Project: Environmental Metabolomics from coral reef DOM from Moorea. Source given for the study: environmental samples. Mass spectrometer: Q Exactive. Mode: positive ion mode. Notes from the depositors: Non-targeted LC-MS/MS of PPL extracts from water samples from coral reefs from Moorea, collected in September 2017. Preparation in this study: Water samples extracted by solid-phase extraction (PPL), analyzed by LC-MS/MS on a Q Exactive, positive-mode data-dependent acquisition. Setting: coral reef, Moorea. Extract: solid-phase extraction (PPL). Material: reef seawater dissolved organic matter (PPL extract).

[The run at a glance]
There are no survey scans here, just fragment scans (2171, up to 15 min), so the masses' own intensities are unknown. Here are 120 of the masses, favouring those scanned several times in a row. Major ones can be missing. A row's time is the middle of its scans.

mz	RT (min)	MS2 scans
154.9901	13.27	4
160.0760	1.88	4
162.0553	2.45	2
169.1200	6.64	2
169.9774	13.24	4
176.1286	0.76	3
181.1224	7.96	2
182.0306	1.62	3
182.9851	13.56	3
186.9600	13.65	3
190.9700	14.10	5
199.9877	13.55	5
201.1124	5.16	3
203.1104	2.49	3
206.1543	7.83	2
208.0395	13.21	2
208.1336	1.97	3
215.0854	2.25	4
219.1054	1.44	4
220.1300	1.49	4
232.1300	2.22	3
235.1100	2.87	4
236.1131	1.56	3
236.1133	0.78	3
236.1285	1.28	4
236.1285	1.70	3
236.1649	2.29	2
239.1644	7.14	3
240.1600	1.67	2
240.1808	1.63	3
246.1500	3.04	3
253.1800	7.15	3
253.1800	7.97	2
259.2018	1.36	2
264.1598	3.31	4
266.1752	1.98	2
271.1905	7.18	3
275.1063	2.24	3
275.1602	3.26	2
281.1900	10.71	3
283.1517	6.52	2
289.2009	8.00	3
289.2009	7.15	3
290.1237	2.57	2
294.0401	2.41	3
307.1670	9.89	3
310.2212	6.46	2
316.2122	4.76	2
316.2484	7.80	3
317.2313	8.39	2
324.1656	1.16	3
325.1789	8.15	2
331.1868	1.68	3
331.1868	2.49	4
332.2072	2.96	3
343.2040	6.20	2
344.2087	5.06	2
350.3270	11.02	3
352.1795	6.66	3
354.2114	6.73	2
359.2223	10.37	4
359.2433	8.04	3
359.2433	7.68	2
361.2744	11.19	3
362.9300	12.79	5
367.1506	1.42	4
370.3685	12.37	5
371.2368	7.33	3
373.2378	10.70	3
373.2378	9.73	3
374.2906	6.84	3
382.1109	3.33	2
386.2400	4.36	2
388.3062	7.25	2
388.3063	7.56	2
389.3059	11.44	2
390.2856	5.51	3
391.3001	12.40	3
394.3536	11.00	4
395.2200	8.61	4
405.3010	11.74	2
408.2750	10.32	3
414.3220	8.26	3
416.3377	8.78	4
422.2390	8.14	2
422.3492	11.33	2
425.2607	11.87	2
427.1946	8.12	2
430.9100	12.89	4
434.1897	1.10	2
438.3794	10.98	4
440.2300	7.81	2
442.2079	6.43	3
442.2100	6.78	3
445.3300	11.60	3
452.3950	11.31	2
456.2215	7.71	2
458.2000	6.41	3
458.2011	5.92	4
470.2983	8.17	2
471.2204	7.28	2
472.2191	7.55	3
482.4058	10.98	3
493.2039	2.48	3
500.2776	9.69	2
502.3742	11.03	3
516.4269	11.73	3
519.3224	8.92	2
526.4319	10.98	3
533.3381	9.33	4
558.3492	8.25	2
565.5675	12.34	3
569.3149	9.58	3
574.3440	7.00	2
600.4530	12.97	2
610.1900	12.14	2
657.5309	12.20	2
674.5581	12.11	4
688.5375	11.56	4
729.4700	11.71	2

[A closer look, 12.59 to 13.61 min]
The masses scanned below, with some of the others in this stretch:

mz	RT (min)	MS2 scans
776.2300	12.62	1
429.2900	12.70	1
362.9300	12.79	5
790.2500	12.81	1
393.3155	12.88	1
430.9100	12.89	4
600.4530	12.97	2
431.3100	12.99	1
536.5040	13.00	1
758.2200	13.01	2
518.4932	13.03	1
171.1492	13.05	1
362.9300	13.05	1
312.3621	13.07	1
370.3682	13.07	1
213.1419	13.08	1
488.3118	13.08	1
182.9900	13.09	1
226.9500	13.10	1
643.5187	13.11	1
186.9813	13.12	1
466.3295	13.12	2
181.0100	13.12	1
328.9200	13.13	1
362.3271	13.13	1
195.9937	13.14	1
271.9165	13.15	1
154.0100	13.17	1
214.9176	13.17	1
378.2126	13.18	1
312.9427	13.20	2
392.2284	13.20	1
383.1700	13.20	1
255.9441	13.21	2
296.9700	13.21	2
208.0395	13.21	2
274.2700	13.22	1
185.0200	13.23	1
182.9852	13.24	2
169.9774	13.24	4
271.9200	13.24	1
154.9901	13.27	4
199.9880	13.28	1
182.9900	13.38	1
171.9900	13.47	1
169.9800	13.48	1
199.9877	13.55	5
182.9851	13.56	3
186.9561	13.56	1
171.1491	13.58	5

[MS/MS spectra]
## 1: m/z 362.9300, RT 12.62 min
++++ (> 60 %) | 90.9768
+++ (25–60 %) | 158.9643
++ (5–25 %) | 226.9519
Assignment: Reads as salt cluster ion.

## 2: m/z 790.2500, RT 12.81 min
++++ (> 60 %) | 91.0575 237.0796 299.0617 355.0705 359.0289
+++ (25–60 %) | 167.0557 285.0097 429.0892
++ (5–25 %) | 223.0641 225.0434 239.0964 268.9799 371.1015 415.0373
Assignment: Reads as siloxane background ion.

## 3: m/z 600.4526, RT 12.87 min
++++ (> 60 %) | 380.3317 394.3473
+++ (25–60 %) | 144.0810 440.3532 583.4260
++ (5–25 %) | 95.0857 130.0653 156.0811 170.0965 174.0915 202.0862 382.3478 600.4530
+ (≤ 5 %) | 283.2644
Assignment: Ion formula C39H58N3O2+; adduct and structure open.
Peak assignments:
- 95.0857 = C7H11+
- 130.0653 = C9H8N+
- 144.0810 = C10H10N+
- 156.0811 = C11H10N+
- 170.0965 = C12H12N+
- 174.0915 = C11H12NO+
- 202.0862 = C12H12NO2+
- 283.2644 = C18H35O2+
- 380.3317 = C27H42N+
- 382.3478 = C27H44N+
- 394.3473 = C28H44N+
- 440.3532 = C29H46NO2+
- 583.4260 = C39H55N2O2+
- 600.4530 = C39H58N3O2+ precursor

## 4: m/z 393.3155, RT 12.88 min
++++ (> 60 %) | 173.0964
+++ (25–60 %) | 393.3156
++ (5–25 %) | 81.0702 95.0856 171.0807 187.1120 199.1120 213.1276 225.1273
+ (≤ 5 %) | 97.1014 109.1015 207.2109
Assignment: Ion formula C28H41O+; adduct and structure open.
Peak assignments:
- 81.0702 = C6H9+
- 95.0856 = C7H11+
- 171.0807 = C12H11O+
- 173.0964 = C12H13O+
- 187.1120 = C13H15O+
- 199.1120 = C14H15O+
- 207.2109 = C15H27+
- 213.1276 = C15H17O+
- 225.1273 = C16H17O+
- 393.3156 = C28H41O+ precursor

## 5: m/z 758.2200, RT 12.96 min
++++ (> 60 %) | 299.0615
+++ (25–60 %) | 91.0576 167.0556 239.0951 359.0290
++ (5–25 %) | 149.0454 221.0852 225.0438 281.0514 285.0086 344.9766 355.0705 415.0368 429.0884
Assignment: Reads as siloxane background ion.

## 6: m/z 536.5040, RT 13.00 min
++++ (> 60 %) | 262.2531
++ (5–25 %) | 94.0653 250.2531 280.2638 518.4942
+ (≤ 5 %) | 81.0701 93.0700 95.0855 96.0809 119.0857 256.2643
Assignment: Likely formula C34H65NO3 ([M+H]+, ion C34H66NO3+).
Peak assignments:
- 94.0653 = C6H8N+
- 250.2531 = C17H32N+
- 262.2531 = C18H32N+
- 280.2638 = C18H34NO+
- 518.4942 = C34H64NO2+

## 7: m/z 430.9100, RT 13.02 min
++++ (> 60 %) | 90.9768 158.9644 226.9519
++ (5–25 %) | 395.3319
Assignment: Reads as salt cluster ion.

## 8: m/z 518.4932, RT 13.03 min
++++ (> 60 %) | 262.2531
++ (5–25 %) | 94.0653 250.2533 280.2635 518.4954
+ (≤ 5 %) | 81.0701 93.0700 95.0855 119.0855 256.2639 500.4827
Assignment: Appears at about the same time as scan 6, and together they fit one molecule, C34H65NO3, as [M+H]+ there and [M+H-H2O]+ here. So this ion is probably C34H64NO2+.
Peak assignments:
- 81.0701 = C6H9+
- 93.0700 = C7H9+
- 94.0653 = C6H8N+
- 95.0855 = C7H11+
- 250.2533 = C17H32N+
- 256.2639 = C16H34NO+
- 262.2531 = C18H32N+
- 280.2635 = C18H34NO+
- 518.4954 = C34H64NO2+ precursor

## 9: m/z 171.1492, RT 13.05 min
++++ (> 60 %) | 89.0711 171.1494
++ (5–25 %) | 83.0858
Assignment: Likely formula C9H18N2O ([M+H]+, ion C9H19N2O+).
Peak assignments:
- 83.0858 = C6H11+
- 89.0711 = C3H9N2O+
- 171.1494 = C9H19N2O+ precursor

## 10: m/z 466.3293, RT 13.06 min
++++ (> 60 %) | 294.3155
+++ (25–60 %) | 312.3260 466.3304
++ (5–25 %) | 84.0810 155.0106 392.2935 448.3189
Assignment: Likely formula C23H48NO6P ([M+H]+, ion C23H49NO6P+).
Peak assignments:
- 84.0810 = C5H10N+
- 155.0106 = C3H8O5P+
- 294.3155 = C20H40N+
- 312.3260 = C20H42NO+
- 392.2935 = C20H43NO4P+
- 448.3189 = C23H47NO5P+
- 466.3304 = C23H49NO6P+ precursor

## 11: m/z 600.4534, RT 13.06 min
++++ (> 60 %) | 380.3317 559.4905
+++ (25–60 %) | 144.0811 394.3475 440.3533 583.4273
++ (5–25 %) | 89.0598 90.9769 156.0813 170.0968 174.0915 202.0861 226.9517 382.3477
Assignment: Ion formula C39H58N3O2+; adduct and structure open.
Peak assignments:
- 144.0811 = C10H10N+
- 156.0813 = C11H10N+
- 170.0968 = C12H12N+
- 174.0915 = C11H12NO+
- 202.0861 = C12H12NO2+
- 380.3317 = C27H42N+
- 382.3477 = C27H44N+
- 394.3475 = C28H44N+
- 440.3533 = C29H46NO2+
- 583.4273 = C39H55N2O2+

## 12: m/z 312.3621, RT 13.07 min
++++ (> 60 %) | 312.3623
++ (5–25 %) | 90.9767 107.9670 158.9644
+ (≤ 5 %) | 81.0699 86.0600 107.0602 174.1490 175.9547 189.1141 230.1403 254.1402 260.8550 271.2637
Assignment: By mass alone: 107.0602 C6H7N2+, 81.0699 C6H9+.

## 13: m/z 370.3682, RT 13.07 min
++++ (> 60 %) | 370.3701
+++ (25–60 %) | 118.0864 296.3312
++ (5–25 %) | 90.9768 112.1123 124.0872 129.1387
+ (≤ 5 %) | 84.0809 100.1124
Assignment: Best ion formula, uncertain: C23H48NO2+.
Peak assignments:
- 84.0809 = C5H10N+
- 100.1124 = C6H14N+
- 112.1123 = C7H14N+
- 118.0864 = C5H12NO2+
- 296.3312 = C20H42N+
- 370.3701 = C23H48NO2+ precursor
Possible structures for C23H48NO2 [M]+ (probability):
- 1-carboxyethyl-dimethyl-octadecylazanium, CCCCCCCCCCCCCCCCCC[N+](C)(C)C(C)C(=O)O (0.18)
- (2-methoxy-2-oxoethyl)-dimethyl-octadecylazanium, CCCCCCCCCCCCCCCCCC[N+](C)(C)CC(=O)OC (0.05)
- none of these (0.77)

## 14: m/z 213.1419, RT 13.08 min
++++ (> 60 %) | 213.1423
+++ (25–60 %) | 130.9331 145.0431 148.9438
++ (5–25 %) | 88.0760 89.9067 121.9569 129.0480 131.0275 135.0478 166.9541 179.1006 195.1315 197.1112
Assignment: Losses from the precursor: H2O to 195.1315.

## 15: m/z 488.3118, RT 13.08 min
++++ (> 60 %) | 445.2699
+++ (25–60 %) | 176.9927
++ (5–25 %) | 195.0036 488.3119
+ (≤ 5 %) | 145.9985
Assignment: Appears at about the same time as scan 10, and together they fit one molecule, C23H48NO6P, as [M+H]+ there and [M+Na]+ here. Probably LPE O-18:1, C23H48NO6P, as [M+Na]+.
Peak assignments:
- 176.9927 = C3H7NaO5P+
- 195.0036 = C3H9NaO6P+
- 445.2699 = C21H43NaO6P+
- 488.3119 = C23H48NNaO6P+ precursor

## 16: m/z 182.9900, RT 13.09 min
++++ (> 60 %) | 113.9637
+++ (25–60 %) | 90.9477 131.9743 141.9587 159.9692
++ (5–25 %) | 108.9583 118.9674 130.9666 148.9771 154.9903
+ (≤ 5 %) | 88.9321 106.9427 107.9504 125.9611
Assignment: Reads as inorganic or metal-containing ion.

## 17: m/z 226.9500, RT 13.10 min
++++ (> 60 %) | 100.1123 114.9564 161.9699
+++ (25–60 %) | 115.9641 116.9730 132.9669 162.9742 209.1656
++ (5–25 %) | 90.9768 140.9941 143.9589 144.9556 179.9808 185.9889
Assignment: Reads as salt cluster ion.

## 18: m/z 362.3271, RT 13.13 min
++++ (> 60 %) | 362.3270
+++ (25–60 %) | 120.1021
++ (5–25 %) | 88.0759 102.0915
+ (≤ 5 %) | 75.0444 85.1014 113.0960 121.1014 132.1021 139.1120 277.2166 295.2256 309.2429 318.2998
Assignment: Likely formula C20H44NO4 ([M]+, ion C20H44NO4+).
Peak assignments:
- 75.0444 = C3H7O2+
- 85.1014 = C6H13+
- 88.0759 = C4H10NO+
- 102.0915 = C5H12NO+
- 113.0960 = C7H13O+
- 120.1021 = C5H14NO2+
- 121.1014 = C9H13+
- 132.1021 = C6H14NO2+
- 139.1120 = C9H15O+
- 318.2998 = C18H40NO3+
- 362.3270 = C20H44NO4+ precursor

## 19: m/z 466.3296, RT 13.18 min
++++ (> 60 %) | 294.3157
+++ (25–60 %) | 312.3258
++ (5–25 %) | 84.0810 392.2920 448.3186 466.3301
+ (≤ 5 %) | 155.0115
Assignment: Comes out with scan 15, and together they fit one molecule, C23H48NO6P, as [M+Na]+ there and [M+H]+ here. That would make the ion C23H49NO6P+.
Peak assignments:
- 84.0810 = C5H10N+
- 294.3157 = C20H40N+
- 312.3258 = C20H42NO+
- 392.2920 = C20H43NO4P+
- 448.3186 = C23H47NO5P+
- 466.3301 = C23H49NO6P+ precursor

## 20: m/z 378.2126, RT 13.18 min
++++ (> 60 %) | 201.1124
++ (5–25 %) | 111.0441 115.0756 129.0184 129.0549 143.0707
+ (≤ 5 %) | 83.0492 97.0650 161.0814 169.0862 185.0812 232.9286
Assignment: Likely formula C17H28O8 ([M+NH4]+, ion C17H32NO8+).
Peak assignments:
- 111.0441 = C6H7O2+
- 115.0756 = C6H11O2+
- 129.0184 = C5H5O4+
- 129.0549 = C6H9O3+
- 143.0707 = C7H11O3+
- 161.0814 = C7H13O4+
- 185.0812 = C9H13O4+
- 201.1124 = C10H17O4+

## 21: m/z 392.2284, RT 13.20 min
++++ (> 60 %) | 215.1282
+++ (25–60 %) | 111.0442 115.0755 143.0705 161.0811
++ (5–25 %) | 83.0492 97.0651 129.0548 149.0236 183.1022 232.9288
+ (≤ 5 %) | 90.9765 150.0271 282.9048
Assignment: Likely formula C18H30O8 ([M+NH4]+, ion C18H34NO8+).
Peak assignments:
- 83.0492 = C5H7O+
- 97.0651 = C6H9O+
- 111.0442 = C6H7O2+
- 115.0755 = C6H11O2+
- 129.0548 = C6H9O3+
- 143.0705 = C7H11O3+
- 149.0236 = C8H5O3+
- 161.0811 = C7H13O4+
- 183.1022 = C10H15O3+
- 215.1282 = C11H19O4+
Possible structures for C18H30O8 [M+NH4]+ (probability):
- COC(=O)CCCCC(=O)OCCCCOC(=O)CCCCC(=O)OC (0.16)
- none of these (0.84)

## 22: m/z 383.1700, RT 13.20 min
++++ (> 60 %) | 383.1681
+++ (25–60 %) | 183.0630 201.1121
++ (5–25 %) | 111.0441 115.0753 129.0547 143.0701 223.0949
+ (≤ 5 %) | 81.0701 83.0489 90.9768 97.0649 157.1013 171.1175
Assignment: Likely formula C17H28O8 ([M+Na]+, ion C17H28NaO8+).
Peak assignments:
- 81.0701 = C6H9+
- 83.0489 = C5H7O+
- 97.0649 = C6H9O+
- 111.0441 = C6H7O2+
- 115.0753 = C6H11O2+
- 129.0547 = C6H9O3+
- 143.0701 = C7H11O3+
- 157.1013 = C12H13+
- 171.1175 = C13H15+
- 183.0630 = C7H12NaO4+
- 201.1121 = C10H17O4+
- 223.0949 = C10H16NaO4+
- 383.1681 = C17H28NaO8+ precursor

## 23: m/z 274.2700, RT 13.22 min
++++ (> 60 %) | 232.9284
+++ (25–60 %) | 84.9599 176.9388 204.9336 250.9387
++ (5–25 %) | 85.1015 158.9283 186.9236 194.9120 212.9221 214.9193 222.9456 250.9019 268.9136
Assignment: No confident match or formula.

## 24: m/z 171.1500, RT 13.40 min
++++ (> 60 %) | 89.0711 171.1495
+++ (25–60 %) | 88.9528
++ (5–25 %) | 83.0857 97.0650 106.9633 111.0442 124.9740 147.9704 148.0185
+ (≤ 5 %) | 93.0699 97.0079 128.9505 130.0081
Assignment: Likely formula C9H18N2O ([M+H]+, ion C9H19N2O+).
Peak assignments:
- 83.0857 = C6H11+
- 89.0711 = C3H9N2O+
- 93.0699 = C7H9+
- 97.0650 = C6H9O+
- 171.1495 = C9H19N2O+ precursor

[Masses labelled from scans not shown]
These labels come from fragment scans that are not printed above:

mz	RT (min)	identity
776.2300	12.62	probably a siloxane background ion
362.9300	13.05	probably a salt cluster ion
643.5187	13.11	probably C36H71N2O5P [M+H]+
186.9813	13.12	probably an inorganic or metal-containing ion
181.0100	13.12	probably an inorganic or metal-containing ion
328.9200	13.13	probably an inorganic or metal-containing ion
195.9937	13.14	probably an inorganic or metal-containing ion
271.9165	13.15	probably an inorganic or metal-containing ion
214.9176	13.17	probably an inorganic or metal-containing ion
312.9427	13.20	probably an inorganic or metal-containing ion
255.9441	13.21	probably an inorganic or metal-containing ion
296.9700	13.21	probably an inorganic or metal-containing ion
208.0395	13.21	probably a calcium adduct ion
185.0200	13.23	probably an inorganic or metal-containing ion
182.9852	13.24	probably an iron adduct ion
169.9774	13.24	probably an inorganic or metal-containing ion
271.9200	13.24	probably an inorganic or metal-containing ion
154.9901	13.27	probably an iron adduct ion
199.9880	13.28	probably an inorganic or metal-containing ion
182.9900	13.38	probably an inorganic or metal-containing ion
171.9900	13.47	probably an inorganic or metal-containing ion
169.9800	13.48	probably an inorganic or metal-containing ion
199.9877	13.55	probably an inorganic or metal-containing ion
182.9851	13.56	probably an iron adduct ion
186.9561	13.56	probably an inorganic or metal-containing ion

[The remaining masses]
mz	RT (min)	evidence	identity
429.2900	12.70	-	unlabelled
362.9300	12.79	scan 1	probably a salt cluster ion
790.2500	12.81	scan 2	probably a siloxane background ion
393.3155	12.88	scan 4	C28H41O+
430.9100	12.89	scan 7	probably a salt cluster ion
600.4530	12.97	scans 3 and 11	C39H58N3O2+
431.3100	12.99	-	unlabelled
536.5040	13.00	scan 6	probably C34H65NO3 [M+H]+
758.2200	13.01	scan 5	probably a siloxane background ion
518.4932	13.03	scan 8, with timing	probably [M+H-H2O]+ of the molecule that gives 536.5040 (C34H65NO3)
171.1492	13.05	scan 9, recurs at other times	probably C9H18N2O [M+H]+ (perhaps background, or a peak's tail)
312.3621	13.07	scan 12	unlabelled
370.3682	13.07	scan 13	tentatively C23H48NO2+
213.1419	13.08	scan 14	unlabelled
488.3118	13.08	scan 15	likely LPE O-18:1, C23H48NO6P [M+Na]+
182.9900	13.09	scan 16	probably an inorganic or metal-containing ion
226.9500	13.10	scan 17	probably a salt cluster ion
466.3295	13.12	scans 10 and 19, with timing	probably [M+H]+ of the molecule that gives 488.3118 (likely LPE O-18:1)
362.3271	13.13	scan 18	probably C20H44NO4 [M]+
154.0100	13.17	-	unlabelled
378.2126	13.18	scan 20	probably C17H28O8 [M+NH4]+
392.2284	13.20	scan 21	probably C18H30O8 [M+NH4]+
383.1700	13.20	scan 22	probably C17H28O8 [M+Na]+
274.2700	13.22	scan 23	unlabelled
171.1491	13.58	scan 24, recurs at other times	probably C9H18N2O [M+H]+ (perhaps background, or a peak's tail)

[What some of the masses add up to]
- At 13.00 min, 2 masses probably come from one molecule, C34H65NO3: 536.5040 [M+H]+ and 518.4932 [M+H-H2O]+.
- At 13.08 min, 2 masses probably come from one molecule, likely LPE O-18:1 (C23H48NO6P): 488.3118 [M+Na]+ and 466.3295 [M+H]+.